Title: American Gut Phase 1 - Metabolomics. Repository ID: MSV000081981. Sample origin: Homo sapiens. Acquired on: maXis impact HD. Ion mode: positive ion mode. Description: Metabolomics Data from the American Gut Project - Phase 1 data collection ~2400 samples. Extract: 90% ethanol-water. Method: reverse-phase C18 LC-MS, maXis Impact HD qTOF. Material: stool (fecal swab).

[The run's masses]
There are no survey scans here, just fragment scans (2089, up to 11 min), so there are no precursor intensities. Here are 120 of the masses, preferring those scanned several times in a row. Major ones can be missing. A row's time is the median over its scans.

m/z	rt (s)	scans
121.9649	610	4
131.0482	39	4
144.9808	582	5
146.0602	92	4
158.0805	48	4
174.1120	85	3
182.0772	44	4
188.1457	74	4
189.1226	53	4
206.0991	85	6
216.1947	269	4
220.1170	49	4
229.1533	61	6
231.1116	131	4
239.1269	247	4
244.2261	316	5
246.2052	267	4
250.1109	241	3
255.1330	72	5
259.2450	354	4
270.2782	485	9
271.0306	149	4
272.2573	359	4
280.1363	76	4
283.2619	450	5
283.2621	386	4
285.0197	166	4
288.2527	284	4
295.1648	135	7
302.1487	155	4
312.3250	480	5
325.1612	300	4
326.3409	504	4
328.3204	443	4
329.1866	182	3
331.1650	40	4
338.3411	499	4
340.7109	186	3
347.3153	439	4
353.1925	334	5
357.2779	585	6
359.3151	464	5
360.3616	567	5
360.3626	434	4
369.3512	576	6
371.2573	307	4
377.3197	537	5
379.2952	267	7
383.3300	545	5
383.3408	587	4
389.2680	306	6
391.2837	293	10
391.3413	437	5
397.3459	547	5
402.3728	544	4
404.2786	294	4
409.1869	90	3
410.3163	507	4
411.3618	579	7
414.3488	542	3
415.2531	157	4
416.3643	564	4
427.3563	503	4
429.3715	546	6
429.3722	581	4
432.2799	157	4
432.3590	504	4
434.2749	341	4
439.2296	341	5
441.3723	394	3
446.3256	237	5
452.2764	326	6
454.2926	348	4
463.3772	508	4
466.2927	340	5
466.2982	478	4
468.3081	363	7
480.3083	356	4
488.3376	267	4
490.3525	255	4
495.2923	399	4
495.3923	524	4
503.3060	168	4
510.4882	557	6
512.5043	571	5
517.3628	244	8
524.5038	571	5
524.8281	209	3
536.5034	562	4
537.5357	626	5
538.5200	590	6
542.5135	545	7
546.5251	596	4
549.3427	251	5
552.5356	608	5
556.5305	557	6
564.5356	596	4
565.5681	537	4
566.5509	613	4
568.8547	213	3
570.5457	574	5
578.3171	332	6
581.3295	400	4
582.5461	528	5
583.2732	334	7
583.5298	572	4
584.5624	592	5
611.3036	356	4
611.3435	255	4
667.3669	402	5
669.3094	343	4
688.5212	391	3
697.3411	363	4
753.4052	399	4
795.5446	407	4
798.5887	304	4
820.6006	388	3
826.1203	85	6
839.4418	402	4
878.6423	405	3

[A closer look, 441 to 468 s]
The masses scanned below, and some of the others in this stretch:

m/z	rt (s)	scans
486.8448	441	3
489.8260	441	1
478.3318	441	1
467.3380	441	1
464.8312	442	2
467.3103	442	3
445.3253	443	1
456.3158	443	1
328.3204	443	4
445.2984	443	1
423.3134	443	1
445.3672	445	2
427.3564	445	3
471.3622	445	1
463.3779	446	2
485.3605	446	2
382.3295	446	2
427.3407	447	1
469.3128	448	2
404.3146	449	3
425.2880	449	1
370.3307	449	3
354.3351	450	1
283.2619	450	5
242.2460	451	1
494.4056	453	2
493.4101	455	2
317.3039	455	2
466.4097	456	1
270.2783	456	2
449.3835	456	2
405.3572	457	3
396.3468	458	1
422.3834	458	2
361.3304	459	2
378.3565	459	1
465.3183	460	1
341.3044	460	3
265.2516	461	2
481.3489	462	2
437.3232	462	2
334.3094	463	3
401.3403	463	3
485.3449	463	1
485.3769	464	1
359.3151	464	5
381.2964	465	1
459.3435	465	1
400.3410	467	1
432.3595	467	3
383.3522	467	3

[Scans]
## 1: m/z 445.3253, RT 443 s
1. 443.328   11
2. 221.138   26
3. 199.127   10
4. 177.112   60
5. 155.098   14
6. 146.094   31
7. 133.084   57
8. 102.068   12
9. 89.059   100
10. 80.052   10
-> Low-mass fragments fit 89.059 C4H9O2+. Commonly read as 89.059 (polyethylene glycol unit), though other structures fit.

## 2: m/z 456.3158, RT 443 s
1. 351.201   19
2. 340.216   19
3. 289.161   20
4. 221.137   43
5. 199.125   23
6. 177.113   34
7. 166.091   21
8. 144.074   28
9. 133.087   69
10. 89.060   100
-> Low-mass fragments fit 89.060 C4H9O2+. Commonly read as 89.060 (polyethylene glycol unit), though other structures fit.

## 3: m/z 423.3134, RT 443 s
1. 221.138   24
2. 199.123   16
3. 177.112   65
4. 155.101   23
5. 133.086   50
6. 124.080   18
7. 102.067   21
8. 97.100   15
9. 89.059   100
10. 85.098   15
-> Low-mass fragments fit 97.100 C7H13+, 89.059 C4H9O2+. Commonly read as 89.059 (polyethylene glycol unit), though other structures fit. Formula candidates: C22H47O5S+, score 0.09.

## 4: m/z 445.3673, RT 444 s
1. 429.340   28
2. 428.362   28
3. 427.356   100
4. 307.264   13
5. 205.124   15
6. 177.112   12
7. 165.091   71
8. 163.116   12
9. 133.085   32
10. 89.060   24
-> Composition C29H49O3+; not identified further. Confidence 0.93. Likely class: Prenol lipids.
Peak formulas, by exact mass:
  427.356: C29H47O2+
  165.091: C10H13O2+

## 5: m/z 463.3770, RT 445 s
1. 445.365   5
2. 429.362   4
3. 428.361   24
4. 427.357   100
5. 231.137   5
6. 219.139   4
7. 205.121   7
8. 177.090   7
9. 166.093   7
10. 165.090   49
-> [M+H]+ of C29H50O4; a weak lead is Cc1c(C)c2c(c(C)c1O)CCC(C)(CCCC(C)CCCC(C)(O)CCCC(C)(C)O)O2 or something close to it. Confidence 0.51. Likely class: Prenol lipids.
Peak formulas, by exact mass:
  445.365: C29H49O3+
  427.357: C29H47O2+
  231.137: C15H19O2+
  205.121: C13H17O2+
  177.090: C11H13O2+
  165.090: C10H13O2+
Possible structures for C29H50O4 [M+H]+ (probability):
  Cc1c(C)c2c(c(C)c1O)CCC(C)(CCCC(C)CCCC(C)(O)CCCC(C)(C)O)O2, p=37%
  CC1=C(C)C(=O)C(CCC(C)(O)CCCC(C)CCCC(C)CCCC(C)(C)O)=C(C)C1=O, p=10%
  Cc1c(C)c2c(c(C)c1O)CCC(C)(CCCC(C)CC(O)CC(C)CCCC(C)(C)O)O2, p=9%
  Cc1c(C)c2c(c(C)c1O)CC(O)C(C)(CCCC(C)CCCC(C)CCCC(C)CO)O2 (in silico), p=4%
  none of these, p=40%

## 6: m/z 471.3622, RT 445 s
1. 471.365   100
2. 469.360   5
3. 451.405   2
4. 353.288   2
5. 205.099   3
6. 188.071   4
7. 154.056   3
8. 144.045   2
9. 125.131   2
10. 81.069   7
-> Low-mass fragments fit 125.131 C9H17+.

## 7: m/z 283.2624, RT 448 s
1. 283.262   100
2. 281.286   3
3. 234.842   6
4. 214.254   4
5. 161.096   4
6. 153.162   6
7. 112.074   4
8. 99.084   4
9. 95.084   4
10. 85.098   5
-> Ion formula probably C18H35O2+.

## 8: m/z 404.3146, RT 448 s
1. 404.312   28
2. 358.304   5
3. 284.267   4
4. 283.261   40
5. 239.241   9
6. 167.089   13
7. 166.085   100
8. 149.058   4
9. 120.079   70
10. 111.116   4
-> Level 3: C25H41NO3 | [M+H]+ | Phe-C16:0 or isomer | CCCCCCCCCCCCCCCC(=O)NC(Cc1ccccc1)C(=O)O Chain, branch and double-bond positions are not determined.
Peak formulas, by exact mass:
  404.312: C25H42NO3+ precursor
  283.261: C18H35O2+
  166.085: C9H12NO2+
  149.058: C9H9O2+
  120.079: C8H10N+

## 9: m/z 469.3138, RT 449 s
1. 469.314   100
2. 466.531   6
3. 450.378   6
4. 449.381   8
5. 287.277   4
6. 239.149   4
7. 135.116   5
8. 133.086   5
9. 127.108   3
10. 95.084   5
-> Ion formula probably C24H46NaO7+. Another ion of the same compound would help confirm this.

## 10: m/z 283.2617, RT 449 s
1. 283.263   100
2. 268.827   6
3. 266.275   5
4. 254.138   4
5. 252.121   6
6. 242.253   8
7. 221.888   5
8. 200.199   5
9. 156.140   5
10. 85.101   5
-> Composition C18H35O2+; not identified further. This scan alone may not settle the call.

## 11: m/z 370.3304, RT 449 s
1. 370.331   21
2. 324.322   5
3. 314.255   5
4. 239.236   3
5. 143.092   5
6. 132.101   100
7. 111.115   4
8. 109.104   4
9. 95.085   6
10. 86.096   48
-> Level 3: related to the [M+H]+ ion of Leu-C14:0, CCCCCCCCCCCCCC(=O)NC(CC(C)C)C(=O)O, with +C2H4 (+28.0313 Da). 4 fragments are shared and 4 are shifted. Likely C22H43NO3, observed as [M+H]+. Likely change: C2H4 more (chain two carbons longer, or two methyls). The formula is firmer than the structure.
Peak formulas, by exact mass:
  370.331: C22H44NO3+ precursor
  324.322: C21H42NO+
  239.236: C16H31O+
  132.101: C6H14NO2+
  111.115: C8H15+
  95.085: C7H11+
  86.096: C5H12N+

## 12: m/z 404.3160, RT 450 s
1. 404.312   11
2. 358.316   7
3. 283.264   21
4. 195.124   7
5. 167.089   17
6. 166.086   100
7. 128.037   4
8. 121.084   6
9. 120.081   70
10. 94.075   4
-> [M+H]+ of C25H41NO3; probably Phe-C16:0, CCCCCCCCCCCCCCCC(=O)NC(Cc1ccccc1)C(=O)O or a near isomer. Confidence 0.86. Likely class: Carboxylic acids and derivatives.
Peak formulas, by exact mass:
  404.312: C25H42NO3+ precursor
  166.086: C9H12NO2+
  120.081: C8H10N+

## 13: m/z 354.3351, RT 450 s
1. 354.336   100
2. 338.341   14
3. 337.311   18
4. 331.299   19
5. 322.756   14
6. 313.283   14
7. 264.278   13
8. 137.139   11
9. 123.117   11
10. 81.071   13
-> Ion formula probably C22H44NO2+.

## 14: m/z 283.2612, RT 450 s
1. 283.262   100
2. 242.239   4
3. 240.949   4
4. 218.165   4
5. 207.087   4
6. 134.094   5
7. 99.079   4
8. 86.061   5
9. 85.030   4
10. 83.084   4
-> Composition C18H35O2+; not identified further. This scan alone may not settle the call.

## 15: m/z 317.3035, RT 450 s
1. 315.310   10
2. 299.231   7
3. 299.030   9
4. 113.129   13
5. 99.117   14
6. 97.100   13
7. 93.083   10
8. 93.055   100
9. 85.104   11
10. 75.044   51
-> Tentatively the lipid MG O-16:0 (C19H40O3, [M+H]+). Confidence 0.60.
Peak formulas, by exact mass:
  99.117: C7H15+
  97.100: C7H13+
  93.055: C3H9O3+
  75.044: C3H7O2+

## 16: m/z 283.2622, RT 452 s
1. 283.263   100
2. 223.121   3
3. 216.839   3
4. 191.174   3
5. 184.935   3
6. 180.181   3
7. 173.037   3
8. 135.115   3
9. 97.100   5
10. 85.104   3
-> Composition C18H35O2+; not identified further. May be an in-source fragment.

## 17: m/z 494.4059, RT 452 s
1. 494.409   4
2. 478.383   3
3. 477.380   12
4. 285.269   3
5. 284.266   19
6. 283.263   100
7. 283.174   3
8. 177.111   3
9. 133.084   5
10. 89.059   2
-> Composition C26H56NO7+; not identified further. Much of the strong signal is not assigned to this ion.

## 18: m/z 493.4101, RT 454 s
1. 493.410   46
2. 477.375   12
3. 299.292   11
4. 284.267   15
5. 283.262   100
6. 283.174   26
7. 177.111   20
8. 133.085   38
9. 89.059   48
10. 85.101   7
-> C27H57O7+; most likely C27H56O7 as [M+H]+. No structure assigned. Confidence 0.94. Likely class: Organooxygen compounds.
Peak formulas, by exact mass:
  493.410: C27H57O7+ precursor
  477.375: C26H53O7+
  299.292: C19H39O2+
  283.174: C12H27O7+
  85.101: C6H13+
Possible structures for C27H56O7 [M+H]+ (probability):
  CCCCCCCCCCCCCCCOCCOCCOCCOCCOCCOCCO, p=45%
  none of these, p=55%

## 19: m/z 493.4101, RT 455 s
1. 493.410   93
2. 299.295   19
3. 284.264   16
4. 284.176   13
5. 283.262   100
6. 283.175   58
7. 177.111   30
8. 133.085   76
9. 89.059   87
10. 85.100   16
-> C27H57O7+; most likely C27H56O7 as [M+H]+. No structure assigned. Confidence 0.93. Likely class: Organooxygen compounds.
Peak formulas, by exact mass:
  493.410: C27H57O7+ precursor
  283.175: C12H27O7+
  85.100: C6H13+
Possible structures for C27H56O7 [M+H]+ (probability):
  CCCCCCCCCCCCCCCOCCOCCOCCOCCOCCOCCO, p=45%
  none of these, p=55%

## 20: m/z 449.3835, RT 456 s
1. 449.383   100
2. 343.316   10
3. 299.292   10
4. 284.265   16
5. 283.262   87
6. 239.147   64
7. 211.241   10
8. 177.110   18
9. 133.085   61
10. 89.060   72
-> Composition C25H53O6+; not identified further. Confidence 0.99. Likely class: Organooxygen compounds.
Peak formulas, by exact mass:
  449.383: C25H53O6+ precursor
  343.316: C21H43O3+
  299.292: C19H39O2+
  239.147: C10H23O6+
  211.241: C15H31+

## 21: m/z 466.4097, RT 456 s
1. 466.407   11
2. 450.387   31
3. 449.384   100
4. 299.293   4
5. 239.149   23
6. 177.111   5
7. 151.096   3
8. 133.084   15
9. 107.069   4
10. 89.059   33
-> [M+NH4]+ of C25H52O6; a weak lead is CCCCCCCCCCCCCCCOCCOCCOCCOCCOCCO or something close to it. Confidence 0.57. Likely class: Organooxygen compounds.
Peak formulas, by exact mass:
  466.407: C25H56NO6+ precursor
  449.384: C25H53O6+
  239.149: C10H23O6+

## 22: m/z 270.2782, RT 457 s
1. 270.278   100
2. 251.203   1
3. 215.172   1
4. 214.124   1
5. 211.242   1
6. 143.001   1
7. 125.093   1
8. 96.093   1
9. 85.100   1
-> Ion formula probably C17H36NO+. This scan alone may not settle the call.

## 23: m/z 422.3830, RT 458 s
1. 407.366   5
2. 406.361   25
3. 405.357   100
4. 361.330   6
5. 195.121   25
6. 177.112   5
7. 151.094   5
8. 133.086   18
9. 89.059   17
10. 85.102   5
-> [M+NH4]+ of C23H48O5; a weak lead is 2-[2-[2-(2-pentadecoxyethoxy)ethoxy]ethoxy]ethanol, CCCCCCCCCCCCCCCOCCOCCOCCOCCO or something close to it. Confidence 0.63. Likely class: Organooxygen compounds.
Peak formulas, by exact mass:
  405.357: C23H49O5+
  361.330: C21H45O4+
  195.121: C8H19O5+
  85.102: C6H13+

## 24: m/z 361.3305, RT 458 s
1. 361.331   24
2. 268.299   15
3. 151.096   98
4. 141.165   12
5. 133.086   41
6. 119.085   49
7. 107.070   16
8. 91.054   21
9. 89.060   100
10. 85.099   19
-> [M+H]+ of C21H44O4; a weak lead is 2-[2-(2-pentadecoxyethoxy)ethoxy]ethanol, CCCCCCCCCCCCCCCOCCOCCOCCO or something close to it. Confidence 0.61. Likely class: Organooxygen compounds.
Peak formulas, by exact mass:
  361.331: C21H45O4+ precursor
  151.096: C6H15O4+
  119.085: C9H11+
  107.070: C4H11O3+
  91.054: C7H7+
  85.099: C6H13+

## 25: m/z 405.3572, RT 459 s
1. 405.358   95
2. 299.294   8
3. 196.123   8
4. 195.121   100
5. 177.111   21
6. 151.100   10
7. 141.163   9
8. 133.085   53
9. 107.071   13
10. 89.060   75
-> Comes out with scan 23, and together they fit one molecule, C23H48O5, as [M+NH4]+ there and [M+H]+ here. [M+H]+ of C23H48O5; a weak lead is 2-[2-[2-(2-pentadecoxyethoxy)ethoxy]ethoxy]ethanol, CCCCCCCCCCCCCCCOCCOCCOCCOCCO or something close to it. Confidence 0.63. Likely class: Organooxygen compounds.
Peak formulas, by exact mass:
  405.358: C23H49O5+ precursor
  299.294: C19H39O2+
  195.121: C8H19O5+
  141.163: C10H21+
  107.071: C4H11O3+

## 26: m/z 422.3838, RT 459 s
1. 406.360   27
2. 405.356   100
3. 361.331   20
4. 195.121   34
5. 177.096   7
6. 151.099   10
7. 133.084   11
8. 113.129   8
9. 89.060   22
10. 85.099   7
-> Ion formula probably C23H52NO5+. Confidence 0.62.
Peak formulas, by exact mass:
  405.356: C23H49O5+
  361.331: C21H45O4+
  195.121: C8H19O5+
Possible structures for C23H48O5 [M+NH4]+ (probability):
  2-[2-[2-(2-pentadecoxyethoxy)ethoxy]ethoxy]ethanol, CCCCCCCCCCCCCCCOCCOCCOCCOCCO, p=38%
  none of these, p=62%

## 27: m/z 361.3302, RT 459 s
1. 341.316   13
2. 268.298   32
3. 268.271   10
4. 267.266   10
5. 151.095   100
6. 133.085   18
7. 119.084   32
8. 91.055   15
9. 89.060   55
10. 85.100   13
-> C21H45O4+; most likely C21H44O4 as [M+H]+. No structure assigned. Confidence 0.93. Likely class: Organooxygen compounds.
Peak formulas, by exact mass:
  267.266: C18H35O+
  151.095: C6H15O4+
  119.084: C9H11+
  85.100: C6H13+
Possible structures for C21H44O4 [M+H]+ (probability):
  2-[2-(2-pentadecoxyethoxy)ethoxy]ethanol, CCCCCCCCCCCCCCCOCCOCCOCCO, p=43%
  none of these, p=57%

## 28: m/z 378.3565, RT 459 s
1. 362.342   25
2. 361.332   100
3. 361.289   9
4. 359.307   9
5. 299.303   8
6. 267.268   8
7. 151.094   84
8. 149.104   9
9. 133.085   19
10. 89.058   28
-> Elutes with scan 24, and together they fit one molecule, C21H44O4, as [M+H]+ there and [M+NH4]+ here. The ion is then C21H48NO4+.

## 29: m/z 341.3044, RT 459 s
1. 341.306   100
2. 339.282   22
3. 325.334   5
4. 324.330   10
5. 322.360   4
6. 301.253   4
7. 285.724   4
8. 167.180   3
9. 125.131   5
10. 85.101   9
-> Ion formula probably C21H41O3+. May be an in-source fragment.

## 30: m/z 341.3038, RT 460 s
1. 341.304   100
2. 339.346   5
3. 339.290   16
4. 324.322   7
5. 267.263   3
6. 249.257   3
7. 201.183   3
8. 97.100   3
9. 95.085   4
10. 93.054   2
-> Ion formula probably C21H41O3+. May be an in-source fragment.

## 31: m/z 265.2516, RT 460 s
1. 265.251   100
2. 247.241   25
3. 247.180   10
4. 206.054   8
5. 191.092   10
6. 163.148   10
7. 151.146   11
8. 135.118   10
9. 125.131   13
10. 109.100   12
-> Composition C18H33O+; not identified further. Confidence 0.99.
Peak formulas, by exact mass:
  265.251: C18H33O+ precursor
  247.241: C18H31+
  163.148: C12H19+
  151.146: C11H19+
  125.131: C9H17+
  109.100: C8H13+

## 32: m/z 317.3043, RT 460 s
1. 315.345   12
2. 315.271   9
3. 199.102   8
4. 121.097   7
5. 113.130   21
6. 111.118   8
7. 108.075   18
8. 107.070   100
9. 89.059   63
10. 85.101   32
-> Tentatively the lipid MG O-16:0 (C19H40O3, [M+H]+). This scan alone may not settle the call. Confidence 0.51.
Peak formulas, by exact mass:
  107.070: C4H11O3+
  85.101: C6H13+

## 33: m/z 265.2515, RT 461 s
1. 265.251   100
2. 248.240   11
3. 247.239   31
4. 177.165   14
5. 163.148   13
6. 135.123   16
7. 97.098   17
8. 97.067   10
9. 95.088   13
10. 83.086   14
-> C18H33O+; most likely C18H32O as [M+H]+. No structure assigned.

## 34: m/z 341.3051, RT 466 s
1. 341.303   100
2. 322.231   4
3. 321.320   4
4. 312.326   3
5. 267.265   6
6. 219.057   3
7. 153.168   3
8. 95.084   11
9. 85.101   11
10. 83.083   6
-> Ion formula probably C21H41O3+.

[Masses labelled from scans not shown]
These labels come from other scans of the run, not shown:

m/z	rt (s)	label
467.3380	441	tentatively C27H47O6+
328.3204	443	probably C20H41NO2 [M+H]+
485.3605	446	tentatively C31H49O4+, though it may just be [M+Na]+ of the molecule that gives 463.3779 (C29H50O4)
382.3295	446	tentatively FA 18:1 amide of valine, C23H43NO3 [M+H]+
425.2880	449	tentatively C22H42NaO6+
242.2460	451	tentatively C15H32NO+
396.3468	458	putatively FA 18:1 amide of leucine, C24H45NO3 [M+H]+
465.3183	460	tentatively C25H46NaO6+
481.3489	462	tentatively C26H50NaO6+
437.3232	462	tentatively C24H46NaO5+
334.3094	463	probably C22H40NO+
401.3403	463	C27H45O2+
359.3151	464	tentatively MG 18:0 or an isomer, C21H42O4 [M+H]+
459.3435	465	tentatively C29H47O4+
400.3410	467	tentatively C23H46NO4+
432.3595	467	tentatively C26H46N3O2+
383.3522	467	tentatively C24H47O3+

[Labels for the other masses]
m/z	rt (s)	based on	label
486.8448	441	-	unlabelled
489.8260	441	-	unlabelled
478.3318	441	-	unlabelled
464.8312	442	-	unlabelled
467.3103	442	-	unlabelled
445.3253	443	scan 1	unlabelled
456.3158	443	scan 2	unlabelled
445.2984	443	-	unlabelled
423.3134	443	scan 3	unlabelled
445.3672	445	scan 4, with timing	probably [M+H-H2O]+ of the molecule that gives 463.3779 (C29H50O4)
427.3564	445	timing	probably [M+H-2H2O]+ of the molecule that gives 463.3779 (C29H50O4)
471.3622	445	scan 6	unlabelled
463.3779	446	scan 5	tentatively Cc1c(C)c2c(c(C)c1O)CCC(C)(CCCC(C)CCCC(C)(O)CCCC(C)(C)O)O2 or an isomer, C29H50O4 [M+H]+
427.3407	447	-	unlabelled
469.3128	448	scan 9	tentatively C24H46NaO7+
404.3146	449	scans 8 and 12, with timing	likely Phe-C16:0 or an isomer, C25H41NO3 [M+H]+, though it may just be [M+Na]+ of the molecule that gives 382.3295 (tentatively FA 18:1 amide of valine)
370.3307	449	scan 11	probably C22H43NO3 [M+H]+
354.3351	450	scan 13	tentatively C22H44NO2+
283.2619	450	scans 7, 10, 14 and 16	tentatively C18H35O2+
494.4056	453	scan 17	probably C26H56NO7+ (the spectrum may be mixed)
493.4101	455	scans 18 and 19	probably C27H56O7 [M+H]+, in a PEG-type series, so probably a contaminant
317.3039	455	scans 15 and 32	tentatively MG O-16:0, C19H40O3 [M+H]+, though it lies in a PEG-type series
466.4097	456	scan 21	tentatively CCCCCCCCCCCCCCCOCCOCCOCCOCCOCCO or an isomer, C25H52O6 [M+NH4]+, usually a lab contaminant
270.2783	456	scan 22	tentatively C17H36NO+
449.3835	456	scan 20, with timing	probably [M+H]+ of the molecule that gives 466.4097 (tentatively CCCCCCCCCCCCCCCOCCOCCOCCOCCOCCO or an isomer), usually a lab contaminant
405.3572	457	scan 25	tentatively 2-[2-[2-(2-pentadecoxyethoxy)ethoxy]ethoxy]ethanol or an isomer, C23H48O5 [M+H]+, usually a lab contaminant
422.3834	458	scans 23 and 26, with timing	probably [M+NH4]+ of the molecule that gives 405.3572 (C23H48O5), usually a lab contaminant
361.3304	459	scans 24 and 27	tentatively 2-[2-(2-pentadecoxyethoxy)ethoxy]ethanol or an isomer, C21H44O4 [M+H]+, usually a lab contaminant
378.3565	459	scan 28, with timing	probably [M+NH4]+ of the molecule that gives 361.3304 (tentatively 2-[2-(2-pentadecoxyethoxy)ethoxy]ethanol or an isomer), usually a lab contaminant
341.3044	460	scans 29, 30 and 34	tentatively C21H41O3+
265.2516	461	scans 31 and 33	probably C18H32O [M+H]+
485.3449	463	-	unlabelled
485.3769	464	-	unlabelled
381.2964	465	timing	probably [M+Na]+ of the molecule that gives 359.3151 (tentatively MG 18:0 or an isomer)

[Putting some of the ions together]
- At 446 s, 3 masses probably come from one molecule, tentatively Cc1c(C)c2c(c(C)c1O)CCC(C)(CCCC(C)CCCC(C)(O)CCCC(C)(C)O)O2 or an isomer (C29H50O4): 463.3779 [M+H]+, 445.3672 [M+H-H2O]+ and 427.3564 [M+H-2H2O]+.
- At 456 s, 2 masses probably come from one molecule, tentatively CCCCCCCCCCCCCCCOCCOCCOCCOCCOCCO or an isomer (C25H52O6), usually a lab contaminant: 466.4097 [M+NH4]+ and 449.3835 [M+H]+.
- At 457 s, 2 masses probably come from one molecule, tentatively 2-[2-[2-(2-pentadecoxyethoxy)ethoxy]ethoxy]ethanol or an isomer (C23H48O5), usually a lab contaminant: 405.3572 [M+H]+ and 422.3834 [M+NH4]+.
- At 459 s, 2 masses probably come from one molecule, tentatively 2-[2-(2-pentadecoxyethoxy)ethoxy]ethanol or an isomer (C21H44O4), usually a lab contaminant: 361.3304 [M+H]+ and 378.3565 [M+NH4]+.
- At 464 s, 2 masses probably come from one molecule, tentatively MG 18:0 or an isomer (C21H42O4): 359.3151 [M+H]+ and 381.2964 [M+Na]+.